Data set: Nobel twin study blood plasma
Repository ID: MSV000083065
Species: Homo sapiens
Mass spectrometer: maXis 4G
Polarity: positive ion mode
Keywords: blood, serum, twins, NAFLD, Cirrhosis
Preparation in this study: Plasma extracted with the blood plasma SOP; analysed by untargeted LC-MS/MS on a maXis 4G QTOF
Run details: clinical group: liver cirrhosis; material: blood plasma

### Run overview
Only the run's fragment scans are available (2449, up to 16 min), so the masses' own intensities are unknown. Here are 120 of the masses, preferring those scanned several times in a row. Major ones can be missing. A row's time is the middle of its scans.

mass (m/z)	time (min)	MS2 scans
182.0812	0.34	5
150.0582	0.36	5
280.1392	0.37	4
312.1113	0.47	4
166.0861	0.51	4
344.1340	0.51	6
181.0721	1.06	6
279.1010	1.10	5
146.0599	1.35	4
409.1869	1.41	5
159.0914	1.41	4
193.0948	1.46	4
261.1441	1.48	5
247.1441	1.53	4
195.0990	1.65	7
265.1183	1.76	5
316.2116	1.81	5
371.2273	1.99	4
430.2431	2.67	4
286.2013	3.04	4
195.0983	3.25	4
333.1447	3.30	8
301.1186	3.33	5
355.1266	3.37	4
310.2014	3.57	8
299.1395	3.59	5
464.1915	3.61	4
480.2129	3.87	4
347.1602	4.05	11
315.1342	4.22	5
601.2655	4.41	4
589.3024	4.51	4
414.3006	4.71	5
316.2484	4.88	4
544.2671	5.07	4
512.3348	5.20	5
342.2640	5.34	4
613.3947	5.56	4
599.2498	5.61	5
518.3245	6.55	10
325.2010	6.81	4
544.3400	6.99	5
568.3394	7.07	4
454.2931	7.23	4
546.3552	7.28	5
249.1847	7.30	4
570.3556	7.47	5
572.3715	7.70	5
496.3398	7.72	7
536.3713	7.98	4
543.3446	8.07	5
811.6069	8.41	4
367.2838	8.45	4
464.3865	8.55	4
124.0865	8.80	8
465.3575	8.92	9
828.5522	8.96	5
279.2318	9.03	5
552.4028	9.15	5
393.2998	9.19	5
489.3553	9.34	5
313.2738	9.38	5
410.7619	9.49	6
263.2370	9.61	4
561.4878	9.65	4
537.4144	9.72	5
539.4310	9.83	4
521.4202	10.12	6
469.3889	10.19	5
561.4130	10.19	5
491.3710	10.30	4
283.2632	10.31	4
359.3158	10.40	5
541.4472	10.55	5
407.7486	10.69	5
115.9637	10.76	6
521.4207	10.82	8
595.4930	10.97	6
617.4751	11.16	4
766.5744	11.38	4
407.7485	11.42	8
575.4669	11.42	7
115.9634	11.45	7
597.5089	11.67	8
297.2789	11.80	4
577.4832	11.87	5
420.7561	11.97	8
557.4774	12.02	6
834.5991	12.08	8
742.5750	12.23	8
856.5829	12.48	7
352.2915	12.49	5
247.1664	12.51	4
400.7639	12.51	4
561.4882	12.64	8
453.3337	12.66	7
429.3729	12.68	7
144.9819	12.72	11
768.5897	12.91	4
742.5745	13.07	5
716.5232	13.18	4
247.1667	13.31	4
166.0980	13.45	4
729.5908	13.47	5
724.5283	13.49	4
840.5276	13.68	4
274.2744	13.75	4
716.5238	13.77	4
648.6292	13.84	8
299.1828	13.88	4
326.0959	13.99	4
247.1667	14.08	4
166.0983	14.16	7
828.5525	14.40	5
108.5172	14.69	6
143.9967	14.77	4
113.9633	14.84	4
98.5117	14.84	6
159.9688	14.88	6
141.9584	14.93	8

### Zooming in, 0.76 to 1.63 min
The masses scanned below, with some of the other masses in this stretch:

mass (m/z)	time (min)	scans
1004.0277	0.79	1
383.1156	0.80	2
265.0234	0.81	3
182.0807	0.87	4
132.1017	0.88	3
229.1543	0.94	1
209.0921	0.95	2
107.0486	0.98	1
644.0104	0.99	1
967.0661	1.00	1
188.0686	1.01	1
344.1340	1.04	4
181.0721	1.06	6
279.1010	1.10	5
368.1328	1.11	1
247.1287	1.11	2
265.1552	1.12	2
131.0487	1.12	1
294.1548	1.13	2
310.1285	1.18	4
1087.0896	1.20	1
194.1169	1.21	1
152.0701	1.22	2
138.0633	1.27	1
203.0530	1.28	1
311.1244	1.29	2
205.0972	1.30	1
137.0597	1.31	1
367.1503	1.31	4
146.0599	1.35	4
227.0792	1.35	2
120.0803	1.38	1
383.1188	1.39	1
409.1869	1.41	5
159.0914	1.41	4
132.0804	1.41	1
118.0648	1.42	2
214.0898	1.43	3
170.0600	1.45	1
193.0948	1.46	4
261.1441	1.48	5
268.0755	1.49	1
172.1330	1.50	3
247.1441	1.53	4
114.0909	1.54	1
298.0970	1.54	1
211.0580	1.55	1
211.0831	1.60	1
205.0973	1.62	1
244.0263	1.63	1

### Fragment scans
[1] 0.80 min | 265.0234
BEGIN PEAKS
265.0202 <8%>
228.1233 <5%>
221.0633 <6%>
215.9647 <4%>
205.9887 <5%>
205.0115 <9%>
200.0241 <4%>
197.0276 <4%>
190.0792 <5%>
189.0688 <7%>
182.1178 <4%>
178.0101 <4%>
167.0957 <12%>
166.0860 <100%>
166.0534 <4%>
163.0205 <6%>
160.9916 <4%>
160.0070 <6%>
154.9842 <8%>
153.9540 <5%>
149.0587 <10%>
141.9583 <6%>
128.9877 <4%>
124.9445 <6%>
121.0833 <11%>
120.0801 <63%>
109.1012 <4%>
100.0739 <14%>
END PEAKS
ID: No confident formula. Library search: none.

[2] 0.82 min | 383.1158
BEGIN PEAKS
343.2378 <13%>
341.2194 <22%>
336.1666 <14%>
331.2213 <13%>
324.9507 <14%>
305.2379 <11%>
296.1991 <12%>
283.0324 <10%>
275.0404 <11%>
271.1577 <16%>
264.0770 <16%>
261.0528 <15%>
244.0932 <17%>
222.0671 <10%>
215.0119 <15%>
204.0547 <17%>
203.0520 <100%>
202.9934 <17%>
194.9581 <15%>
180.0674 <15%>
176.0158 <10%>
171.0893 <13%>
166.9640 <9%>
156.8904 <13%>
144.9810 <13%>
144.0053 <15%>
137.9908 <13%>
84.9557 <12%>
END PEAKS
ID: Best ion formula, uncertain: C12H24NaO12+. This scan alone may not settle the call. Much of the strong signal is not assigned to this ion.

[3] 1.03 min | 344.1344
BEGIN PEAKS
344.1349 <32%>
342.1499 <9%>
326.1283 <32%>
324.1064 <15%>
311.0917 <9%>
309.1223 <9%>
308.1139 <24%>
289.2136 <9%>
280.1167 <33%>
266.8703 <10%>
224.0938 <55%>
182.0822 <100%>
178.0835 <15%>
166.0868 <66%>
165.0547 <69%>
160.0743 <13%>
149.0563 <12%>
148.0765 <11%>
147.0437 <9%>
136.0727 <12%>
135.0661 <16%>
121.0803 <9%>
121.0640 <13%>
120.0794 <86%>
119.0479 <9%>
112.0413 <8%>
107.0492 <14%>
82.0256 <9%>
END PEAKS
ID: Best ion formula, uncertain: C15H22NO8+. This scan alone may not settle the call.

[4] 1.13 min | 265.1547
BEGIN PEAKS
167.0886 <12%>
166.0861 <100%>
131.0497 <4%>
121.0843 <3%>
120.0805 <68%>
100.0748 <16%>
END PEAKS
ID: Tentatively 2-(5-aminopentanoylamino)-3-phenylpropanoic acid, NCCCCC(=O)NC(Cc1ccccc1)C(=O)O or a related isomer (C14H20N2O3, [M+H]+). Class: Carboxylic acids and derivatives.
Peaks:
  100.0748 C5H10NO+
  120.0805 C8H10N+
  166.0861 C9H12NO2+ (loss of C5H9NO)
Possible structures for C14H20N2O3 [M+H]+ (probability):
  2-(5-aminopentanoylamino)-3-phenylpropanoic acid, NCCCCC(=O)NC(Cc1ccccc1)C(=O)O 24%
  2-(4-aminopentanoylamino)-3-phenylpropanoic acid, CC(N)CCC(=O)NC(Cc1ccccc1)C(=O)O 11%
  2-[(4-amino-2-methylbutanoyl)amino]-3-phenylpropanoic acid, CC(CCN)C(=O)NC(Cc1ccccc1)C(=O)O 4%
  other 61%

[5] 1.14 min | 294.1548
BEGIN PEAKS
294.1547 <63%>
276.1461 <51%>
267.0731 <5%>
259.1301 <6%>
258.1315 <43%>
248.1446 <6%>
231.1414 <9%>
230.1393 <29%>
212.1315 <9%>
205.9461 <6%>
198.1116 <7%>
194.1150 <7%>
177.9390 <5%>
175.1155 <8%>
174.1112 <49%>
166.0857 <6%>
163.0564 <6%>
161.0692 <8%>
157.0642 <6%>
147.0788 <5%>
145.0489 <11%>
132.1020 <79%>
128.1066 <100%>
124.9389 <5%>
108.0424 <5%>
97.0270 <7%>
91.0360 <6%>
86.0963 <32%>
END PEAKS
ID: The ion is C12H24NO7+. This scan alone may not settle the call.
Peaks:
  86.0963 C5H12N+
  128.1066 C7H14NO+
  132.1020 C6H14NO2+
  145.0489 C6H9O4+
  157.0642 C11H9O+
  166.0857 C9H12NO2+
  174.1112 C8H16NO3+
  198.1116 C10H16NO3+
  294.1547 precursor

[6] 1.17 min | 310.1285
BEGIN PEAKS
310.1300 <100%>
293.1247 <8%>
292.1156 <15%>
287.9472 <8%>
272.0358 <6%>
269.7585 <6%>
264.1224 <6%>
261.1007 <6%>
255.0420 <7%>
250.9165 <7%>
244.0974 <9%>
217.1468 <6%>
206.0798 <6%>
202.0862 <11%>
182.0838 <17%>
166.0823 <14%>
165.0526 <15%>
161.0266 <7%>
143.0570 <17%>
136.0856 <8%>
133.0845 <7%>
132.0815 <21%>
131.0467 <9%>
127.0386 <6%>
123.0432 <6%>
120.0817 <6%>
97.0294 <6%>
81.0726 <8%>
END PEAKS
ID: Neutral losses: CH2O2 to 264.1224. Small ions: 127.0386 C6H7O3+, 123.0432 C7H7O2+. No confident formula. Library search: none.

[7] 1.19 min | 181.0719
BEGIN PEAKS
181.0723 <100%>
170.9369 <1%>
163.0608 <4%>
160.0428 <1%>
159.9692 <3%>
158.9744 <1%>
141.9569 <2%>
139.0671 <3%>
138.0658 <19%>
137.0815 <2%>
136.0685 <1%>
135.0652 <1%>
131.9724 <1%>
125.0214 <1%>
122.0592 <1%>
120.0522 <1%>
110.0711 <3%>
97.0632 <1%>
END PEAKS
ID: [M+H]+ of C7H8N4O2; best candidate, uncertain: Theobromine, Cn1cnc2c1c(=O)[nH]c(=O)n2C. Class: Imidazopyrimidines.
Peaks:
  110.0711 C5H8N3+ (loss of C2HNO2)
  135.0652 C6H7N4+ (loss of CH2O2)
  137.0815 C6H9N4+ (loss of CO2)
  138.0658 C6H8N3O+ (loss of HNCO)
  163.0608 C7H7N4O+ (loss of H2O)
  181.0723 precursor
Possible structures for C7H8N4O2 [M+H]+ (probability):
  Theobromine, Cn1cnc2c1c(=O)[nH]c(=O)n2C 66%
  3,4-dimethyl-2H-pyrazolo[4,3-d]pyrimidine-5,7-dione, Cc1[nH]nc2c(=O)[nH]c(=O)n(C)c12 3%
  3,7-dimethyl-9H-purine-6,8-dione, Cn1cnc(=O)c2c1[nH]c(=O)n2C 3%
  other 28%

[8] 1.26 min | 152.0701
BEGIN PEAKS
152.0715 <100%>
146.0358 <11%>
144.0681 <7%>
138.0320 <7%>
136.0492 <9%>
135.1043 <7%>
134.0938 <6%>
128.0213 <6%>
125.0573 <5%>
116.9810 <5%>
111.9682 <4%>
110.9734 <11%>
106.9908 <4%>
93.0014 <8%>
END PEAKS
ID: The ion is C8H10NO2+. This scan alone may not settle the call.

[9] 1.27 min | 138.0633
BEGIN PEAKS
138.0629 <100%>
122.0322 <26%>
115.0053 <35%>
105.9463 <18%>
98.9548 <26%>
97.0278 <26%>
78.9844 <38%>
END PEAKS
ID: Best ion formula, uncertain: C8H9O2+. What was isolated is the M+1 isotope of that ion.

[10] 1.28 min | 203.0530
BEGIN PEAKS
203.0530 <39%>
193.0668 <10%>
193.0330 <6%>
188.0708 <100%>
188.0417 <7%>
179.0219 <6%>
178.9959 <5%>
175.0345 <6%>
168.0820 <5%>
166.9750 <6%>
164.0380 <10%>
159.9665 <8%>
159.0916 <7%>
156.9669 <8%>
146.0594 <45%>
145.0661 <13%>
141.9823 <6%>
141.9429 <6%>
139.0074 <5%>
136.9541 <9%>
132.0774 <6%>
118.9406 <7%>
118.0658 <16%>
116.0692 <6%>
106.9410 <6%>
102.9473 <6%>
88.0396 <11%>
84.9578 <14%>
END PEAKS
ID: No confident formula. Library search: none.

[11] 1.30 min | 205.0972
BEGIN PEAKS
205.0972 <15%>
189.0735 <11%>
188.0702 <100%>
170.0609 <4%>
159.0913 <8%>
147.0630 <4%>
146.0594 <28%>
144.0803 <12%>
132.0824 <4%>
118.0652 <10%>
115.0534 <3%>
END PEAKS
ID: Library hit: Tryptophan; C11H12N2O2; [M+H]+; c12ccccc1[nH]cc2CC(N)C(=O)O. The isomer O=C(O)CNCc1c[nH]c2ccccc12 fits about as well. (Organoheterocyclic compounds > Indoles and derivatives).
Peaks:
  118.0652 C8H8N+ (loss of C3H5NO2)
  144.0803 C10H10N+ (loss of CH3NO2)
  146.0594 C9H8NO+ (loss of C2H5NO)
  159.0913 C10H11N2+ (loss of CH2O2)
  188.0702 C11H10NO2+ (loss of NH3)
  205.0972 precursor

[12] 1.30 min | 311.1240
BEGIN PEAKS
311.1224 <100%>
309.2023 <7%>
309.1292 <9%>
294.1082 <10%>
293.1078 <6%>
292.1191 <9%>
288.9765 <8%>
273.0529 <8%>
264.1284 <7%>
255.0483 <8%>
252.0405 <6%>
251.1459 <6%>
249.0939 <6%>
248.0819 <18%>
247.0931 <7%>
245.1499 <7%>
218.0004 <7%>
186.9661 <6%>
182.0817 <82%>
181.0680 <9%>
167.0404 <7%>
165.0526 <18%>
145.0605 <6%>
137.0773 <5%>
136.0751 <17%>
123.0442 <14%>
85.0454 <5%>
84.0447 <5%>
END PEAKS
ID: [M+H]+ of C14H18N2O6; probably Glutamyltyrosine, NC(CCC(=O)NC(Cc1ccc(O)cc1)C(=O)O)C(=O)O or a near isomer. Class: Carboxylic acids and derivatives.
Peaks:
  84.0447 C4H6NO+
  123.0442 C7H7O2+
  136.0751 C8H10NO+
  145.0605 C5H9N2O3+
  182.0817 C9H12NO3+
  311.1224 precursor
Possible structures for C14H18N2O6 [M+H]+ (probability):
  Glutamyltyrosine, NC(CCC(=O)NC(Cc1ccc(O)cc1)C(=O)O)C(=O)O 34%
  alpha-Glutamyl-Tyrosine, NC(CCC(=O)O)C(=O)NC(Cc1ccc(O)cc1)C(=O)O 9%
  other 57%

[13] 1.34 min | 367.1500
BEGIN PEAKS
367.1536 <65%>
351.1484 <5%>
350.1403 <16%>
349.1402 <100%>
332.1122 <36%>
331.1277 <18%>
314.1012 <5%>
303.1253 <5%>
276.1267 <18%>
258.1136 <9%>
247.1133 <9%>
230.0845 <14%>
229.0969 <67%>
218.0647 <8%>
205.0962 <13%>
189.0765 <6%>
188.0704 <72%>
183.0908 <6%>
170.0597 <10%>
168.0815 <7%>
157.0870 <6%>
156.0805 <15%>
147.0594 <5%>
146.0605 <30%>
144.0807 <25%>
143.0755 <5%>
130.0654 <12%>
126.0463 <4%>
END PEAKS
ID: Neutral losses: H2O + NH3 to 332.1122, 2 H2O to 331.1277, C6H10O5 to 205.0962. Small ions: 156.0805 C11H10N+, 144.0807 C10H10N+. No confident formula. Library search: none.

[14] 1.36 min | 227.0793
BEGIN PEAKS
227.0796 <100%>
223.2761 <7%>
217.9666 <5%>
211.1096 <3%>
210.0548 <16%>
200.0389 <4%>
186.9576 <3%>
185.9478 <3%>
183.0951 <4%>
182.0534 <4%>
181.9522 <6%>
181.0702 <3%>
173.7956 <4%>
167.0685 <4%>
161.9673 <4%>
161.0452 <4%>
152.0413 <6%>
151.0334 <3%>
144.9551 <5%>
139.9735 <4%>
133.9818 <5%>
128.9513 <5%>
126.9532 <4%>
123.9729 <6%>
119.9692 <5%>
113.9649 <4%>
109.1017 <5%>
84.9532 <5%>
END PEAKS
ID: Elutes with scan 11, and together they fit one molecule, C11H12N2O2, as [M+H]+ there and [M+Na]+ here. So this ion is probably C11H12N2NaO2+.

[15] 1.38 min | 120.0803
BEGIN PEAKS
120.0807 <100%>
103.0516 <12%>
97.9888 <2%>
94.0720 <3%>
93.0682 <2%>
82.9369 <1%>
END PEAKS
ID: The ion is C8H10N+. This scan alone may not settle the call.

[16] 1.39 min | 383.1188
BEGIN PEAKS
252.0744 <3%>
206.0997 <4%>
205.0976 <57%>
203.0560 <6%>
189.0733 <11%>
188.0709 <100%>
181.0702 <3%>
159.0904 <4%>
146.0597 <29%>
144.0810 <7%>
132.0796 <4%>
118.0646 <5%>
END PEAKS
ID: C14H16N8NaO4+; most likely C7H8N4O2 as [2M+Na]+. No structure assigned. This ion alone may not settle the call.
Peaks:
  118.0646 C8H8N+
  146.0597 C9H8NO+
  159.0904 C10H11N2+
  203.0560 C9H7N4O2+

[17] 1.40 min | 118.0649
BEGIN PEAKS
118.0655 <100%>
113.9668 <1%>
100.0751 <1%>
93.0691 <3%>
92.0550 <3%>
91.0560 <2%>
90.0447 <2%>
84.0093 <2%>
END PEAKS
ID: The ion is C8H8N+. This scan alone may not settle the call.

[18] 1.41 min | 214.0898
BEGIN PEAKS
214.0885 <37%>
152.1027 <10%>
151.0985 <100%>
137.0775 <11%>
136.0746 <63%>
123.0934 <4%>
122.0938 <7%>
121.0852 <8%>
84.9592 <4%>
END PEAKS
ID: C10H16NO2S+; most likely C10H15NO2S as [M+H]+. No structure assigned. Class: Pyridines and derivatives. This scan alone may not settle the call.
Peaks:
  136.0746 C8H10NO+ (loss of C2H6OS)
  151.0985 C9H13NO+•
  214.0885 precursor
Possible structures for C10H15NO2S [M+H]+ (probability):
  4-methoxy-3,5-dimethyl-2-(methylsulfinylmethyl)pyridine, COc1c(C)cnc(CS(C)=O)c1C 14%
  other 86%

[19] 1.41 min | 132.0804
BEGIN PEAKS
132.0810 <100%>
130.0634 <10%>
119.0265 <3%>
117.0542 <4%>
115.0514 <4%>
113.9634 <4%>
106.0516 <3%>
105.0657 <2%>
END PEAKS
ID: Best ion formula, uncertain: C9H10N+.

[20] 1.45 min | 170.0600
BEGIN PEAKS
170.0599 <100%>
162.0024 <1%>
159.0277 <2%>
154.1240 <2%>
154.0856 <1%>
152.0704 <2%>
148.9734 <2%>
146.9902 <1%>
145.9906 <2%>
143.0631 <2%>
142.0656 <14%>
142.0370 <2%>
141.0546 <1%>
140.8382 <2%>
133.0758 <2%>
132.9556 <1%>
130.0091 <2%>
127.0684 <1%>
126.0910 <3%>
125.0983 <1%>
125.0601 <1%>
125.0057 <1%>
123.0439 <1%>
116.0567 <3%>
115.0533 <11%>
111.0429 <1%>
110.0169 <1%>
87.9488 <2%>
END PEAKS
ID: The ion is C11H8NO+. May be an in-source fragment.

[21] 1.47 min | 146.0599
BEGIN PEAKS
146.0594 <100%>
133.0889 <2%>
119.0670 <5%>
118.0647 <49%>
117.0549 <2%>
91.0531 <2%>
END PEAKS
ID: The ion is C9H8NO+. This scan alone may not settle the call.
Peaks:
  91.0531 C7H7+ (loss of C2HNO)
  118.0647 C8H8N+ (loss of CO)
  146.0594 precursor

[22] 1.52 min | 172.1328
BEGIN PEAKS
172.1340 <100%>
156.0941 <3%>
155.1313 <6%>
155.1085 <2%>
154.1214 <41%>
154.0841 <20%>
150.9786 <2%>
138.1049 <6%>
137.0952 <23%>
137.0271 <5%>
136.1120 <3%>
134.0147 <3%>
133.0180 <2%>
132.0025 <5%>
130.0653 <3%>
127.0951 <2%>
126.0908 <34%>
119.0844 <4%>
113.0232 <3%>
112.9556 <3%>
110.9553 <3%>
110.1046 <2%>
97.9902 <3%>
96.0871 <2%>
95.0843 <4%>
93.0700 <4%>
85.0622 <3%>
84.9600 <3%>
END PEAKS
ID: C9H18NO2+; most likely C9H17NO2 as [M+H]+. No structure assigned. This scan alone may not settle the call.
Peaks:
  93.0700 C7H9+
  95.0843 C7H11+ (loss of C2H7NO2)
  119.0844 C9H11+ (loss of 2 H2O + NH3)
  126.0908 C7H12NO+ (loss of C2H6O)
  136.1120 C9H14N+ (loss of 2 H2O)
  137.0952 C9H13O+ (loss of H2O + NH3)
  154.1214 C9H16NO+ (loss of H2O)
  172.1340 precursor

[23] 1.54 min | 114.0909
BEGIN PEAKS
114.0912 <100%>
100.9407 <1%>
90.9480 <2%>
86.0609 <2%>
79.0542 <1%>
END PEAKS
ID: The ion is C6H12NO+. This scan alone may not settle the call.

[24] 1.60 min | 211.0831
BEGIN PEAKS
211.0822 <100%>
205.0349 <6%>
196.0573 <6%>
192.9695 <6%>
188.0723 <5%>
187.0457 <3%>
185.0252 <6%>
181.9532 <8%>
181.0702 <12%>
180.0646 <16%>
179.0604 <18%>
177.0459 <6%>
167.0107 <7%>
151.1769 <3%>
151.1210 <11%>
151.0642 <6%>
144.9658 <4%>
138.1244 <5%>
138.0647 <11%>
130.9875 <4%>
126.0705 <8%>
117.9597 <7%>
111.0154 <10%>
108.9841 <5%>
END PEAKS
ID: Best ion formula, uncertain: C8H11N4O3+. This spectrum alone may not be enough to confirm it.

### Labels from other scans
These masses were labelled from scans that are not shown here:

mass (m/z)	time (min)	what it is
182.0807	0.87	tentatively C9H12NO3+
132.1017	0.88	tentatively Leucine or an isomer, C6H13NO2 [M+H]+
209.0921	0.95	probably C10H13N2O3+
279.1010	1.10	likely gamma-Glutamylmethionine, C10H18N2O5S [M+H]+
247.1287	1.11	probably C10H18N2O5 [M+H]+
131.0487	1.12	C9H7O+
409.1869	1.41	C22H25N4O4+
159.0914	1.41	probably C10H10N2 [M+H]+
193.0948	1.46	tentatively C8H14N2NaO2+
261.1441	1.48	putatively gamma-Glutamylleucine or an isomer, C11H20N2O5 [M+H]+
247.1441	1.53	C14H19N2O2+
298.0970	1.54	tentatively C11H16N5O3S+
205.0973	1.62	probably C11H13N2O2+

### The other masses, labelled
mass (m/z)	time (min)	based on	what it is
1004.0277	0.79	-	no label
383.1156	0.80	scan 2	tentatively C12H24NaO12+ (the spectrum may be mixed)
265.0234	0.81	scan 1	no label
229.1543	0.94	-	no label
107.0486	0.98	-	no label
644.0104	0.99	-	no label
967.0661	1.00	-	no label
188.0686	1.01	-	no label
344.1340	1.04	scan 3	tentatively C15H22NO8+
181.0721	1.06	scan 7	tentatively Theobromine, C7H8N4O2 [M+H]+
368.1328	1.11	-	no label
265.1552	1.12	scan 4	tentatively 2-(5-aminopentanoylamino)-3-phenylpropanoic acid or an isomer, C14H20N2O3 [M+H]+
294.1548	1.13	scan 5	probably C12H24NO7+
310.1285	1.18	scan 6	no label
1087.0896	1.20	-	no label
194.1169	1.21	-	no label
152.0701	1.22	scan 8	probably C8H10NO2+
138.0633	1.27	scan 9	perhaps an isotope peak of C8H9O2+
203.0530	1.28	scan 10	no label
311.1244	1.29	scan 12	likely Glutamyltyrosine or an isomer, C14H18N2O6 [M+H]+
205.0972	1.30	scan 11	putatively Tryptophan or an isomer, C11H12N2O2 [M+H]+
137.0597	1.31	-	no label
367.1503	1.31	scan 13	no label
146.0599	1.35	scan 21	probably C9H8NO+
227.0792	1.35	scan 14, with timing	probably [M+Na]+ of the molecule that gives 205.0972 (putatively Tryptophan or an isomer)
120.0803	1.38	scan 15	probably C8H10N+
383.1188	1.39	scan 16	probably C7H8N4O2 [2M+Na]+
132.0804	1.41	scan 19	tentatively C9H10N+
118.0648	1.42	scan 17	probably C8H8N+
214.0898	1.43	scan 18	probably C10H15NO2S [M+H]+
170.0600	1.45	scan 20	probably C11H8NO+
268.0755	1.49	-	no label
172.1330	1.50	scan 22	probably C9H17NO2 [M+H]+
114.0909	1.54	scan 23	probably C6H12NO+
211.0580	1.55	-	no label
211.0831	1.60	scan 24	tentatively C8H11N4O3+
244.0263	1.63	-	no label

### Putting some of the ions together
- At 1.30 min, 2 masses probably come from one molecule, putatively Tryptophan or an isomer (C11H12N2O2): 205.0972 [M+H]+ and 227.0792 [M+Na]+.